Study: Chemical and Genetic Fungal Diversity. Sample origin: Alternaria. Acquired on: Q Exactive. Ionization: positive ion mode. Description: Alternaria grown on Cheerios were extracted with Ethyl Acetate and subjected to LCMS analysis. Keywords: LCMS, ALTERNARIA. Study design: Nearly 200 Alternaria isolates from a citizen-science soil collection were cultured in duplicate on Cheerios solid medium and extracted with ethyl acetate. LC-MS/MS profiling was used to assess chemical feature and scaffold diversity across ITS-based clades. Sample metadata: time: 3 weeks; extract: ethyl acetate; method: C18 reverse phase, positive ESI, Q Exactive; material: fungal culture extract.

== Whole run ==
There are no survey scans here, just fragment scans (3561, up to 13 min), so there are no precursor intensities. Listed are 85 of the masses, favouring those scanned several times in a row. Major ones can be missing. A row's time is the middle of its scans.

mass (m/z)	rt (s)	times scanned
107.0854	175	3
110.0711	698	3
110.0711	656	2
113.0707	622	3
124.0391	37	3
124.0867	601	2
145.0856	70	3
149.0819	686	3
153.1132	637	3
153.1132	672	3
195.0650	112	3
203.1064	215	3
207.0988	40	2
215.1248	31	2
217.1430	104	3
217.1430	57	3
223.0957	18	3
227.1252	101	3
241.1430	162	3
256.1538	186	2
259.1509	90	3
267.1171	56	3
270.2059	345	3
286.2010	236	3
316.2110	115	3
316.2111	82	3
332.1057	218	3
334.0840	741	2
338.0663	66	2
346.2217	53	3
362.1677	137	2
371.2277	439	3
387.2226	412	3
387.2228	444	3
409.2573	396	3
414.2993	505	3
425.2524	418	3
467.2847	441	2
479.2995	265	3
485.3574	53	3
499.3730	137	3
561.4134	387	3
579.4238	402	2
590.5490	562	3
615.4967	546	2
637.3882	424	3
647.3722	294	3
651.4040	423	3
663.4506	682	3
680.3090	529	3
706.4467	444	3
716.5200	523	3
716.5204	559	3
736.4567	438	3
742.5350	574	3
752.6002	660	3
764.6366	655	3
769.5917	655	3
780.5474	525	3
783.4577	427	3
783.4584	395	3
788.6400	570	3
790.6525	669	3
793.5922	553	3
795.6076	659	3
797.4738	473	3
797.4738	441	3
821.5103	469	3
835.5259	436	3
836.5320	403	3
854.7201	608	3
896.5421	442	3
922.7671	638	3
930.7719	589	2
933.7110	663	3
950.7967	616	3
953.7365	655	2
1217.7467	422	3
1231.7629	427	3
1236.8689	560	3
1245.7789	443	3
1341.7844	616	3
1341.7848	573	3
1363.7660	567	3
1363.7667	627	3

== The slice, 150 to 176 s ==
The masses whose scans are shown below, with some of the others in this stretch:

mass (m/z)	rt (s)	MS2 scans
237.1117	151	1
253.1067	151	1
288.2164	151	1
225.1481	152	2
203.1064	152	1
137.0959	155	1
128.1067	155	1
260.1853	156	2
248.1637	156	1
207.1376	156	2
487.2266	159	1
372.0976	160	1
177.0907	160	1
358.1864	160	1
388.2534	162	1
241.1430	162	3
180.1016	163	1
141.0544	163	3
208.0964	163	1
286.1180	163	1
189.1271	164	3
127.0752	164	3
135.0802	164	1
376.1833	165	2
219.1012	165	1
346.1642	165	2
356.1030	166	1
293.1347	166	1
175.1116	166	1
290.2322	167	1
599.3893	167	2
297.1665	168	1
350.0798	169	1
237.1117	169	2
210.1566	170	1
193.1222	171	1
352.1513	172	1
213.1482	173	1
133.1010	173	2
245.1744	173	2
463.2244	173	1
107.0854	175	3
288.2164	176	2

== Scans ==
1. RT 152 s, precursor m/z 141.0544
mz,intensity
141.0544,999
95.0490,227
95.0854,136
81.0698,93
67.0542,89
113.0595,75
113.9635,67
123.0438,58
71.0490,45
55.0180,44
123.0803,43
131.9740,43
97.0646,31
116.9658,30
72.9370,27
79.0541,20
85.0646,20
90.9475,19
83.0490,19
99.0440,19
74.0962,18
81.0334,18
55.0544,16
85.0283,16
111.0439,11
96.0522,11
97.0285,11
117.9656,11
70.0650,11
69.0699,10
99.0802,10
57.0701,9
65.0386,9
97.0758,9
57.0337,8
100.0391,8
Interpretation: Ion formula C7H9O3+; adduct and structure open.
Annotated peaks: m/z 141.0544 precursor | m/z 123.0438 C7H7O2+ loss of H2O | m/z 113.0595 C6H9O2+ loss of CO | m/z 111.0439 C6H7O2+ loss of CH2O | m/z 99.0440 C5H7O2+ loss of C2H2O | m/z 97.0646 C6H9O+ loss of CO2 | m/z 97.0285 C5H5O2+ loss of C2H4O | m/z 95.0490 C6H7O+ loss of CH2O2 | m/z 85.0646 C5H9O+ loss of C2O2 | m/z 85.0283 C4H5O2+ loss of C3H4O | m/z 83.0490 C5H7O+ loss of C2H2O2 | m/z 81.0334 C5H5O+ loss of C2H4O2 | m/z 79.0541 C6H7+ loss of CH2O3 | m/z 71.0490 C4H7O+ loss of C3H2O2 | m/z 69.0699 C5H9+ loss of C2O3 | m/z 67.0542 C5H7+ loss of C2H2O3 | m/z 57.0701 C4H9+ loss of C3O3 | m/z 55.0544 C4H7+ loss of C3H2O3 | m/z 55.0180 C3H3O+ loss of C4H6O2

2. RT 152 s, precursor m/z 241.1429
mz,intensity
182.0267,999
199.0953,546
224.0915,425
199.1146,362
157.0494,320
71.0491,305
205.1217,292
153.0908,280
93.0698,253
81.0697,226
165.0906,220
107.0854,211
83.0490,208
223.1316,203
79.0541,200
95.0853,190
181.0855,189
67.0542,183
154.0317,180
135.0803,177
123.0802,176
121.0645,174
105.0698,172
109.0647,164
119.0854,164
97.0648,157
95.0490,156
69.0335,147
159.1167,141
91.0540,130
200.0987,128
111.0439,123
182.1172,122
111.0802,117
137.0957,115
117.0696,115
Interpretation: Ion formula probably C13H21O4+.
Structure candidates for C13H20O4 [M+H]+, most likely first: CC(=O)C=CC12OC1(C)CC(O)C(O)C2(C)C, p=4% | 10,11-dihydroxylaureonitol, C=CC=CC1OCC(C=CC(O)C(C)O)C1O, p=4% | C=C1C(=O)OC2C(CCCCCC)OC(O)C12, p=3% | not listed, p=89%
Annotated peaks: m/z 223.1316 C13H19O3+ loss of H2O | m/z 205.1217 C13H17O2+ loss of 2 H2O | m/z 199.0953 C10H15O4+ loss of C3H6 | m/z 181.0855 C10H13O3+ loss of C3H8O | m/z 165.0906 C10H13O2+ loss of C3H8O2 | m/z 159.1167 C12H15+ | m/z 157.0494 C7H9O4+ loss of C6H12 | m/z 153.0908 C9H13O2+ loss of C4H8O2 | m/z 137.0957 C9H13O+ | m/z 135.0803 C9H11O+ | m/z 123.0802 C8H11O+ | m/z 121.0645 C8H9O+ | m/z 119.0854 C9H11+ | m/z 117.0696 C9H9+ | m/z 111.0802 C7H11O+ | m/z 111.0439 C6H7O2+ | m/z 109.0647 C7H9O+ | m/z 107.0854 C8H11+ | m/z 105.0698 C8H9+ | m/z 97.0648 C6H9O+ | m/z 95.0853 C7H11+ | m/z 95.0490 C6H7O+ | m/z 93.0698 C7H9+ | m/z 91.0540 C7H7+ | m/z 83.0490 C5H7O+ | m/z 81.0697 C6H9+ | m/z 79.0541 C6H7+ | m/z 71.0491 C4H7O+ | m/z 69.0335 C4H5O+ | m/z 67.0542 C5H7+

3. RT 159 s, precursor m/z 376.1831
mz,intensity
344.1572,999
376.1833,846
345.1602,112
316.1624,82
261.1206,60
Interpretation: Ion formula probably C17H27N3NaO5+. Likely class: Carboxylic acids and derivatives.
Annotated peaks: m/z 376.1833 precursor | m/z 344.1572 C16H23N3NaO4+ loss of CH4O | m/z 316.1624 C15H23N3NaO3+ loss of C2H4O2 | m/z 261.1206 C12H18N2NaO3+

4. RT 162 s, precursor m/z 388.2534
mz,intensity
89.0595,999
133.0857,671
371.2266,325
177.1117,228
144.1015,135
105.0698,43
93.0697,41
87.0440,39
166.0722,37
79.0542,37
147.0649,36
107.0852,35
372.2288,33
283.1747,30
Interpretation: Likely Octaethylene glycol, OCCOCCOCCOCCOCCOCCOCCOCCO (C16H34O9, [M+NH4]+). Likely class: Organooxygen compounds.
Structure candidates for C16H34O9 [M+NH4]+, most likely first: Octaethylene glycol, OCCOCCOCCOCCOCCOCCOCCOCCO, p=88% | not listed, p=12%
Annotated peaks: m/z 371.2266 C16H35O9+ loss of NH3 | m/z 177.1117 C8H17O4+ | m/z 133.0857 C6H13O3+ | m/z 105.0698 C8H9+ | m/z 93.0697 C7H9+ | m/z 89.0595 C4H9O2+

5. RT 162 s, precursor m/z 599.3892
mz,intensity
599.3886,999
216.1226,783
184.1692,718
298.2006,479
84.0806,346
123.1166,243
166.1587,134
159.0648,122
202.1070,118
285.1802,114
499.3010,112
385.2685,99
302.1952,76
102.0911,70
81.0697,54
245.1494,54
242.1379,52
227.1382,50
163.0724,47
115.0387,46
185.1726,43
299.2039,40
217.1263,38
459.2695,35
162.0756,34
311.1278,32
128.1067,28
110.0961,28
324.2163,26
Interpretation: Ion formula probably C31H55N2O9+.
Annotated peaks: m/z 599.3886 precursor | m/z 499.3010 C25H43N2O8+ | m/z 459.2695 C22H39N2O8+ | m/z 385.2685 C20H37N2O5+ | m/z 311.1278 C19H19O4+ | m/z 302.1952 C15H28NO5+ | m/z 298.2006 C16H28NO4+ | m/z 285.1802 C14H25N2O4+ | m/z 245.1494 C11H21N2O4+ | m/z 242.1379 C12H20NO4+ | m/z 227.1382 C11H19N2O3+ | m/z 216.1226 C10H18NO4+ | m/z 202.1070 C9H16NO4+ | m/z 184.1692 C11H22NO+ | m/z 166.1587 C11H20N+ | m/z 162.0756 C6H12NO4+ | m/z 159.0648 C7H11O4+ | m/z 123.1166 C9H15+ | m/z 115.0387 C5H7O3+ | m/z 102.0911 C5H12NO+ | m/z 84.0806 C5H10N+ | m/z 81.0697 C6H9+

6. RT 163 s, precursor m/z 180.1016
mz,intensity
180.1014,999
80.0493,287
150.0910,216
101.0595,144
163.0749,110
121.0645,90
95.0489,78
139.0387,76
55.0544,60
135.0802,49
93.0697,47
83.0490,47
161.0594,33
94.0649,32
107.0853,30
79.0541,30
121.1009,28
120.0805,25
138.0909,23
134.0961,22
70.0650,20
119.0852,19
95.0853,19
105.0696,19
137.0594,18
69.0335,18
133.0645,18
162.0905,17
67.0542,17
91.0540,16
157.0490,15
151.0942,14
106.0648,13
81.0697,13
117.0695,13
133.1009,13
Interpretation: Ion formula C10H14NO2+; adduct and structure open.
Annotated peaks: m/z 180.1014 precursor | m/z 163.0749 C10H11O2+ loss of NH3 | m/z 162.0905 C10H12NO+ loss of H2O | m/z 150.0910 C9H12NO+ loss of CH2O | m/z 138.0909 C8H12NO+ loss of C2H2O | m/z 137.0594 C8H9O2+ loss of C2H5N | m/z 135.0802 C9H11O+ loss of CH3NO | m/z 134.0961 C9H12N+ loss of CH2O2 | m/z 133.0645 C9H9O+ loss of CH5NO | m/z 121.0645 C8H9O+ loss of C2H5NO | m/z 120.0805 C8H10N+ loss of C2H4O2 | m/z 119.0852 C9H11+ loss of CH3NO2 | m/z 117.0695 C9H9+ loss of CH5NO2 | m/z 107.0853 C8H11+ loss of C2H3NO2 | m/z 106.0648 C7H8N+ loss of C3H6O2 | m/z 105.0696 C8H9+ loss of C2H5NO2 | m/z 101.0595 C5H9O2+ loss of C5H5N | m/z 95.0853 C7H11+ loss of C3H3NO2 | m/z 95.0489 C6H7O+ loss of C4H7NO | m/z 94.0649 C6H8N+ loss of C4H6O2 | m/z 93.0697 C7H9+ loss of C3H5NO2 | m/z 91.0540 C7H7+ loss of C3H7NO2 | m/z 83.0490 C5H7O+ loss of C5H7NO | m/z 81.0697 C6H9+ loss of C4H5NO2 | m/z 80.0493 C5H6N+ | m/z 79.0541 C6H7+ | m/z 70.0650 C4H8N+ | m/z 69.0335 C4H5O+ | m/z 67.0542 C5H7+ | m/z 55.0544 C4H7+

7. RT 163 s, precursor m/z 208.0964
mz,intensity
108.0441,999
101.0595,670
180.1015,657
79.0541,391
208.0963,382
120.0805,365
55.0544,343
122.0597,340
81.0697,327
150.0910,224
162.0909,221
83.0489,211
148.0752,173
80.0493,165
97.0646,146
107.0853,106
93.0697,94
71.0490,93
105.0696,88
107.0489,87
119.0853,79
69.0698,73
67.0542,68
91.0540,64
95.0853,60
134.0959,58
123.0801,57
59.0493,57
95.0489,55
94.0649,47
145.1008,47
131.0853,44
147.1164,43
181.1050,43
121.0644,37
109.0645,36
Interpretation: Ion formula C11H14NO3+; adduct and structure open.
Annotated peaks: m/z 208.0963 precursor | m/z 180.1015 C10H14NO2+ loss of CO | m/z 162.0909 C10H12NO+ loss of CH2O2 | m/z 150.0910 C9H12NO+ loss of C2H2O2 | m/z 148.0752 C9H10NO+ loss of C2H4O2 | m/z 134.0959 C9H12N+ loss of C2H2O3 | m/z 131.0853 C10H11+ loss of CH3NO3 | m/z 123.0801 C8H11O+ loss of C3H3NO2 | m/z 122.0597 C7H8NO+ loss of C4H6O2 | m/z 120.0805 C8H10N+ loss of C3H4O3 | m/z 119.0853 C9H11+ loss of C2H3NO3 | m/z 108.0441 C6H6NO+ | m/z 107.0853 C8H11+ | m/z 107.0489 C7H7O+ | m/z 105.0696 C8H9+ | m/z 101.0595 C5H9O2+ | m/z 97.0646 C6H9O+ | m/z 95.0853 C7H11+ | m/z 95.0489 C6H7O+ | m/z 94.0649 C6H8N+ | m/z 93.0697 C7H9+ | m/z 91.0540 C7H7+ | m/z 83.0489 C5H7O+ | m/z 81.0697 C6H9+ | m/z 80.0493 C5H6N+ | m/z 79.0541 C6H7+ | m/z 71.0490 C4H7O+ | m/z 69.0698 C5H9+ | m/z 67.0542 C5H7+ | m/z 59.0493 C3H7O+ | m/z 55.0544 C4H7+

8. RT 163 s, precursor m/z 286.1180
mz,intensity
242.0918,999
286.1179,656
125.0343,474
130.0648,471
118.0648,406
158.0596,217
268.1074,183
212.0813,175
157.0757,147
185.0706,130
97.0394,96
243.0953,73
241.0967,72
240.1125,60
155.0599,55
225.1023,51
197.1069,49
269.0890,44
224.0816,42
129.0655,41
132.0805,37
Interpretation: Likely formula C15H15N3O3 ([M+H]+, ion C15H16N3O3+).
Structure candidates, most likely first: CC(O)C1NC(=O)C(=Cc2c[nH]c3ccccc23)NC1=O as [M+H]+ (in silico), p=11% | CC(O)C1NC(=O)C2CC3(O)c4ccccc4NC3N2C1=O as [M+H-H2O]+, p=5% | 3-(3-hydroxypropylamino)-4-(1H-indol-3-yl)pyrrole-2,5-dione, O=C1NC(=O)C(c2c[nH]c3ccccc23)=C1NCCCO as [M+H]+, p=4% | not listed, p=80%
Annotated peaks: m/z 286.1179 precursor | m/z 268.1074 C15H14N3O2+ loss of H2O | m/z 242.0918 C13H12N3O2+ loss of C2H4O | m/z 241.0967 C14H13N2O2+ loss of CH3NO | m/z 240.1125 C14H14N3O+ loss of CH2O2 | m/z 225.1023 C14H13N2O+ loss of CH3NO2 | m/z 224.0816 C13H10N3O+ loss of C2H6O2 | m/z 212.0813 C12H10N3O+ loss of C3H6O2 | m/z 197.1069 C13H13N2+ loss of C2H3NO3 | m/z 185.0706 C11H9N2O+ | m/z 158.0596 C10H8NO+ | m/z 157.0757 C10H9N2+ | m/z 155.0599 C10H7N2+ | m/z 130.0648 C9H8N+ | m/z 129.0655 C5H9N2O2+ | m/z 125.0343 C5H5N2O2+ | m/z 118.0648 C8H8N+ | m/z 97.0394 C4H5N2O+

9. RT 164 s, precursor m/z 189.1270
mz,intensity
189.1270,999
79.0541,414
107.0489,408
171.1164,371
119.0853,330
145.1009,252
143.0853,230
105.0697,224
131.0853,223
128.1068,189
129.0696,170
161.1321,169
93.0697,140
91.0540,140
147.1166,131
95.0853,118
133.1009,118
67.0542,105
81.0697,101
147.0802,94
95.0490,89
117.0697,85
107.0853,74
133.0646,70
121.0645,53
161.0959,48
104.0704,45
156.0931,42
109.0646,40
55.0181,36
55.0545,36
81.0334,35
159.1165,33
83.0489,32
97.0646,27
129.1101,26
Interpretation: Ion formula C13H17O+; adduct and structure open.
Annotated peaks: m/z 189.1270 precursor | m/z 171.1164 C13H15+ loss of H2O | m/z 161.1321 C12H17+ loss of CO | m/z 161.0959 C11H13O+ loss of C2H4 | m/z 159.1165 C12H15+ loss of CH2O | m/z 156.0931 C12H12+• | m/z 147.1166 C11H15+ loss of C2H2O | m/z 147.0802 C10H11O+ loss of C3H6 | m/z 145.1009 C11H13+ loss of C2H4O | m/z 143.0853 C11H11+ loss of C2H6O | m/z 133.1009 C10H13+ loss of C3H4O | m/z 133.0646 C9H9O+ loss of C4H8 | m/z 131.0853 C10H11+ loss of C3H6O | m/z 129.0696 C10H9+ loss of C3H8O | m/z 121.0645 C8H9O+ loss of C5H8 | m/z 119.0853 C9H11+ loss of C4H6O | m/z 117.0697 C9H9+ loss of C4H8O | m/z 109.0646 C7H9O+ loss of C6H8 | m/z 107.0853 C8H11+ loss of C5H6O | m/z 107.0489 C7H7O+ loss of C6H10 | m/z 105.0697 C8H9+ loss of C5H8O | m/z 97.0646 C6H9O+ loss of C7H8 | m/z 95.0853 C7H11+ loss of C6H6O | m/z 95.0490 C6H7O+ loss of C7H10 | m/z 93.0697 C7H9+ loss of C6H8O | m/z 91.0540 C7H7+ loss of C6H10O | m/z 83.0489 C5H7O+ | m/z 81.0697 C6H9+ | m/z 81.0334 C5H5O+ | m/z 79.0541 C6H7+ | m/z 67.0542 C5H7+ | m/z 55.0545 C4H7+ | m/z 55.0181 C3H3O+

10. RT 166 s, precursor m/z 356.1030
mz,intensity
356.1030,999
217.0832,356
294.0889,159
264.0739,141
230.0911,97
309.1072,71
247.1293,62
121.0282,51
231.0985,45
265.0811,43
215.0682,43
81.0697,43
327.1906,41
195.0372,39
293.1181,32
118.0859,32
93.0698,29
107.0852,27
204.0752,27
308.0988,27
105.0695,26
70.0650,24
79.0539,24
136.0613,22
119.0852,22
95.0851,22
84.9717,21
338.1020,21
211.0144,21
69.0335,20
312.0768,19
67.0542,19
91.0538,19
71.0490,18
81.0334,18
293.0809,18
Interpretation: Candidate ion formulas, none certain: C16H17F3N3OS+, score 0.87. The first would be C16H16F3N3OS as [M+H]+. Assuming C16H17F3N3OS+: assigned ions: 312.0768 C14H13F3N3S+, 264.0739 C13H9F3N3+, 217.0832 C11H12F3O+, 215.0682 C11H10F3O+, 211.0144 C6H6F3N2OS+, 119.0852 C9H11+, 107.0852 C8H11+, 105.0695 C8H9+, 95.0851 C7H11+, 93.0698 C7H9+, 91.0538 C7H7+, 81.0697 C6H9+, 81.0334 C5H5O+, 79.0539 C6H7+, 71.0490 C4H7O+, 70.0650 C4H8N+, 69.0335 C4H5O+, 67.0542 C5H7+.

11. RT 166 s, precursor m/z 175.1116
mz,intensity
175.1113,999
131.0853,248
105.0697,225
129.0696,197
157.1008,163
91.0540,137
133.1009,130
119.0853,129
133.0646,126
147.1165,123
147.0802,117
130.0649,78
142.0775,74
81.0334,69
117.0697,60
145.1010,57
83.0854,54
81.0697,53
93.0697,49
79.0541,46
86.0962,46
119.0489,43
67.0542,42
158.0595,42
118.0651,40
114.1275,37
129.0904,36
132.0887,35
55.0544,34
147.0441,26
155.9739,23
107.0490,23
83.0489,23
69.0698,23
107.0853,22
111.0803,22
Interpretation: Mass differences fit H2O to 157.1008, C2H2O to 133.1009, C3H6 to 133.0646, C2H6O to 129.0696. Fragments with one fitting formula: 157.1008 C12H13+, 147.1165 C11H15+, 145.1010 C11H13+, 133.1009 C10H13+, 131.0853 C10H11+, 130.0649 C9H8N+, 129.0696 C10H9+, 119.0853 C9H11+, 118.0651 C8H8N+, 117.0697 C9H9+, 114.1275 C7H16N+, 107.0853 C8H11+, 107.0490 C7H7O+, 105.0697 C8H9+, 93.0697 C7H9+, 91.0540 C7H7+, 83.0854 C6H11+, 83.0489 C5H7O+, 81.0697 C6H9+, 81.0334 C5H5O+, 79.0541 C6H7+, 69.0698 C5H9+, 67.0542 C5H7+, 55.0544 C4H7+. Often a marker: 130.0649 (indole methylene), 91.0540 (benzyl or tropylium); isomers are possible.

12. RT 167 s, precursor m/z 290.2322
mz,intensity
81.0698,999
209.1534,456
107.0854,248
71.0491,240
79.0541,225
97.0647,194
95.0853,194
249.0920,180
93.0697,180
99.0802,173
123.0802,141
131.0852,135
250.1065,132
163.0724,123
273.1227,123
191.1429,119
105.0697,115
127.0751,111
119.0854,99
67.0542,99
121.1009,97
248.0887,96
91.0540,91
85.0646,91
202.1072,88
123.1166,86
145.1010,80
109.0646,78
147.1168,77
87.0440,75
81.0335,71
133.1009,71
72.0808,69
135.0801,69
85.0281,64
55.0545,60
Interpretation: Likely formula C15H28O4 ([M+NH4]+, ion C15H32NO4+).
Annotated peaks: m/z 209.1534 C13H21O2+ | m/z 191.1429 C13H19O+ | m/z 147.1168 C11H15+ | m/z 145.1010 C11H13+ | m/z 135.0801 C9H11O+ | m/z 133.1009 C10H13+ | m/z 131.0852 C10H11+ | m/z 127.0751 C7H11O2+ | m/z 123.1166 C9H15+ | m/z 123.0802 C8H11O+ | m/z 119.0854 C9H11+ | m/z 109.0646 C7H9O+ | m/z 107.0854 C8H11+ | m/z 105.0697 C8H9+ | m/z 99.0802 C6H11O+ | m/z 97.0647 C6H9O+ | m/z 95.0853 C7H11+ | m/z 93.0697 C7H9+ | m/z 91.0540 C7H7+ | m/z 87.0440 C4H7O2+ | m/z 85.0646 C5H9O+ | m/z 85.0281 C4H5O2+ | m/z 81.0698 C6H9+ | m/z 81.0335 C5H5O+ | m/z 79.0541 C6H7+ | m/z 71.0491 C4H7O+ | m/z 67.0542 C5H7+ | m/z 55.0545 C4H7+

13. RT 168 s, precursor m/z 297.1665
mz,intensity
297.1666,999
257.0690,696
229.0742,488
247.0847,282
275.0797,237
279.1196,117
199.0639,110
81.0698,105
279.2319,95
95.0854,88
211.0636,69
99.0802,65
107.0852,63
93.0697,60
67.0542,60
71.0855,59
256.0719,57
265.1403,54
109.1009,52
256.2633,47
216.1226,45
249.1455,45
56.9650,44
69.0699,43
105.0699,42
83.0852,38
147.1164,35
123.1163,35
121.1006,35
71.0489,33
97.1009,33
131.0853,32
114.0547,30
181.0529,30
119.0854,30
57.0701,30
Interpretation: Ion formula probably C14H26NaO5+. The call may need more than this one scan. Much of the strong signal is not assigned to this ion.

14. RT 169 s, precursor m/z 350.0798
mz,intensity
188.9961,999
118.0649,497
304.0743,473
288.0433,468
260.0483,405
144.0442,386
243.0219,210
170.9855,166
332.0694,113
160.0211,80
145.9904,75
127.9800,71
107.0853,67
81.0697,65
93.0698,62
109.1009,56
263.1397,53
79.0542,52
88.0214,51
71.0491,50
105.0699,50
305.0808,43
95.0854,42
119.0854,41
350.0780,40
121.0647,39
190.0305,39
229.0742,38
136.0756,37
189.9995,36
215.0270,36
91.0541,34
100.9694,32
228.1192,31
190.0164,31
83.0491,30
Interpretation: Likely formula C15H15N3O5S ([M+H]+, ion C15H16N3O5S+).
Annotated peaks: m/z 350.0780 precursor | m/z 332.0694 C15H14N3O4S+ loss of H2O | m/z 304.0743 C14H14N3O3S+ loss of CH2O2 | m/z 288.0433 C13H10N3O3S+ loss of C2H6O2 | m/z 260.0483 C12H10N3O2S+ loss of C3H6O3 | m/z 243.0219 C12H7N2O2S+ | m/z 188.9961 C5H5N2O4S+ | m/z 170.9855 C5H3N2O3S+ | m/z 160.0211 C9H6NS+ | m/z 145.9904 C4H4NO3S+ | m/z 144.0442 C9H6NO+ | m/z 127.9800 C4H2NO2S+ | m/z 119.0854 C9H11+ | m/z 118.0649 C8H8N+ | m/z 107.0853 C8H11+ | m/z 105.0699 C8H9+ | m/z 95.0854 C7H11+ | m/z 93.0698 C7H9+ | m/z 88.0214 C3H6NS+ | m/z 81.0697 C6H9+ | m/z 79.0542 C6H7+ | m/z 71.0491 C4H7O+

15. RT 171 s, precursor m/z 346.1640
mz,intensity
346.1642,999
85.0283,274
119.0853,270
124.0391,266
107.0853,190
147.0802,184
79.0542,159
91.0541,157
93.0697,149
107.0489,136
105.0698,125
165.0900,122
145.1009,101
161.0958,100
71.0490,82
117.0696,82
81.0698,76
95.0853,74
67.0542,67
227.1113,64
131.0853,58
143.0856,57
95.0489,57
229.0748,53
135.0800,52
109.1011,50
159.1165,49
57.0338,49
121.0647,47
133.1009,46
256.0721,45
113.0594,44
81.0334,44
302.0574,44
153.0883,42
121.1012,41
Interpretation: Likely formula C19H23NO5 ([M+H]+, ion C19H24NO5+).
Annotated peaks: m/z 346.1642 precursor | m/z 256.0721 C15H12O4+• | m/z 165.0900 C10H13O2+ | m/z 161.0958 C11H13O+ | m/z 159.1165 C12H15+ | m/z 147.0802 C10H11O+ | m/z 145.1009 C11H13+ | m/z 143.0856 C11H11+ | m/z 135.0800 C9H11O+ | m/z 133.1009 C10H13+ | m/z 131.0853 C10H11+ | m/z 124.0391 C6H6NO2+ | m/z 121.0647 C8H9O+ | m/z 119.0853 C9H11+ | m/z 117.0696 C9H9+ | m/z 113.0594 C6H9O2+ | m/z 109.1011 C8H13+ | m/z 107.0853 C8H11+ | m/z 107.0489 C7H7O+ | m/z 105.0698 C8H9+ | m/z 95.0853 C7H11+ | m/z 95.0489 C6H7O+ | m/z 93.0697 C7H9+ | m/z 91.0541 C7H7+ | m/z 85.0283 C4H5O2+ | m/z 81.0698 C6H9+ | m/z 81.0334 C5H5O+ | m/z 79.0542 C6H7+ | m/z 71.0490 C4H7O+ | m/z 67.0542 C5H7+ | m/z 57.0338 C3H5O+

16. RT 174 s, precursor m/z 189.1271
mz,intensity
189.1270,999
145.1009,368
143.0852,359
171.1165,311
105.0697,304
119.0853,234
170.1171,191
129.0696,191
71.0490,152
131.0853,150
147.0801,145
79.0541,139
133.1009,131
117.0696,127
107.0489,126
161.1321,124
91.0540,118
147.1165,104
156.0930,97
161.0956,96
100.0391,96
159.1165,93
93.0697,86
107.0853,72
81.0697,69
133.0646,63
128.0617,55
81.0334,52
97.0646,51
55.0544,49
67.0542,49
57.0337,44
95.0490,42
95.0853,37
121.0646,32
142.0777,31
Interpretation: Ion formula C13H17O+; adduct and structure open.
Annotated peaks: m/z 189.1270 precursor | m/z 171.1165 C13H15+ loss of H2O | m/z 161.1321 C12H17+ loss of CO | m/z 161.0956 C11H13O+ loss of C2H4 | m/z 159.1165 C12H15+ loss of CH2O | m/z 156.0930 C12H12+• | m/z 147.1165 C11H15+ loss of C2H2O | m/z 147.0801 C10H11O+ loss of C3H6 | m/z 145.1009 C11H13+ loss of C2H4O | m/z 143.0852 C11H11+ loss of C2H6O | m/z 133.1009 C10H13+ loss of C3H4O | m/z 133.0646 C9H9O+ loss of C4H8 | m/z 131.0853 C10H11+ loss of C3H6O | m/z 129.0696 C10H9+ loss of C3H8O | m/z 128.0617 C10H8+• | m/z 121.0646 C8H9O+ loss of C5H8 | m/z 119.0853 C9H11+ loss of C4H6O | m/z 117.0696 C9H9+ loss of C4H8O | m/z 107.0853 C8H11+ loss of C5H6O | m/z 107.0489 C7H7O+ loss of C6H10 | m/z 105.0697 C8H9+ loss of C5H8O | m/z 97.0646 C6H9O+ loss of C7H8 | m/z 95.0853 C7H11+ loss of C6H6O | m/z 95.0490 C6H7O+ loss of C7H10 | m/z 93.0697 C7H9+ loss of C6H8O | m/z 91.0540 C7H7+ loss of C6H10O | m/z 81.0697 C6H9+ | m/z 81.0334 C5H5O+ | m/z 79.0541 C6H7+ | m/z 71.0490 C4H7O+ | m/z 67.0542 C5H7+ | m/z 57.0337 C3H5O+ | m/z 55.0544 C4H7+

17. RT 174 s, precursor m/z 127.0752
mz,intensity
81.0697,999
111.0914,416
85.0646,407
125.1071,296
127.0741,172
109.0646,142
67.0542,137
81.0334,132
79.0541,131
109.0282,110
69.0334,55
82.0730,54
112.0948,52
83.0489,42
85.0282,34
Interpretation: Ion formula C7H11O2+; adduct and structure open.
Annotated peaks: m/z 127.0741 precursor | m/z 109.0646 C7H9O+ loss of H2O | m/z 85.0646 C5H9O+ loss of C2H2O | m/z 83.0489 C5H7O+ loss of C2H4O | m/z 81.0697 C6H9+ loss of CH2O2 | m/z 81.0334 C5H5O+ loss of C2H6O | m/z 79.0541 C6H7+ loss of CH4O2 | m/z 69.0334 C4H5O+ loss of C3H6O | m/z 67.0542 C5H7+ loss of C2H4O2

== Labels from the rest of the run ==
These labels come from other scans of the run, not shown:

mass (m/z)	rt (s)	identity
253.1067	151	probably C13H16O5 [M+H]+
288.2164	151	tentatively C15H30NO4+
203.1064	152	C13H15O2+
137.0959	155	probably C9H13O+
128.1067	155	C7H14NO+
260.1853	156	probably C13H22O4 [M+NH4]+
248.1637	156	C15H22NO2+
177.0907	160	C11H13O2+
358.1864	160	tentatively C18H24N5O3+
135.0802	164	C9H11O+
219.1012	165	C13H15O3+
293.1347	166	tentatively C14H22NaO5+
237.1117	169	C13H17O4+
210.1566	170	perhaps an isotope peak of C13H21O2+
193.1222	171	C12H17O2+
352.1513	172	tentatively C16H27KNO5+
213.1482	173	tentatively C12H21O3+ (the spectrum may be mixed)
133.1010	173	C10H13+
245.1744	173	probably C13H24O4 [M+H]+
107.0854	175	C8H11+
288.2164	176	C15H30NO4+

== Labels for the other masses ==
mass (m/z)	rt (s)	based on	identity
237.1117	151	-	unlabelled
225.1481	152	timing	probably [M+H-H2O]+ of the molecule that gives 260.1853 (C13H22O4)
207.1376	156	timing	probably [M+H-2H2O]+ of the molecule that gives 260.1853 (C13H22O4)
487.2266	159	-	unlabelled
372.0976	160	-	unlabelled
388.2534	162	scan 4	likely Octaethylene glycol, C16H34O9 [M+NH4]+, usually a lab contaminant
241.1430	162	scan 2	tentatively C13H21O4+
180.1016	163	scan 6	C10H14NO2+
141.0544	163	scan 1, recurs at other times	C7H9O3+ (perhaps background, or a peak's tail)
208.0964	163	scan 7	C11H14NO3+
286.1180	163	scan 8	probably C15H15N3O3 [M+H]+
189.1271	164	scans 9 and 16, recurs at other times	C13H17O+ (perhaps background, or a peak's tail)
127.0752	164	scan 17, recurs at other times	C7H11O2+ (perhaps background, or a peak's tail)
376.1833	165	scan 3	tentatively C17H27N3NaO5+
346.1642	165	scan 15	probably C19H23NO5 [M+H]+
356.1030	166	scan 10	unlabelled
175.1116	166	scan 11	unlabelled
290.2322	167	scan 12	probably C15H28O4 [M+NH4]+
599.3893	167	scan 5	tentatively C31H55N2O9+
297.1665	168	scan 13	tentatively C14H26NaO5+ (the spectrum may be mixed)
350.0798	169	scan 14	probably C15H15N3O5S [M+H]+
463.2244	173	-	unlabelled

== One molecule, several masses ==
- At 156 s, 3 masses probably come from one molecule, C13H22O4: 260.1853 [M+NH4]+, 225.1481 [M+H-H2O]+ and 207.1376 [M+H-2H2O]+.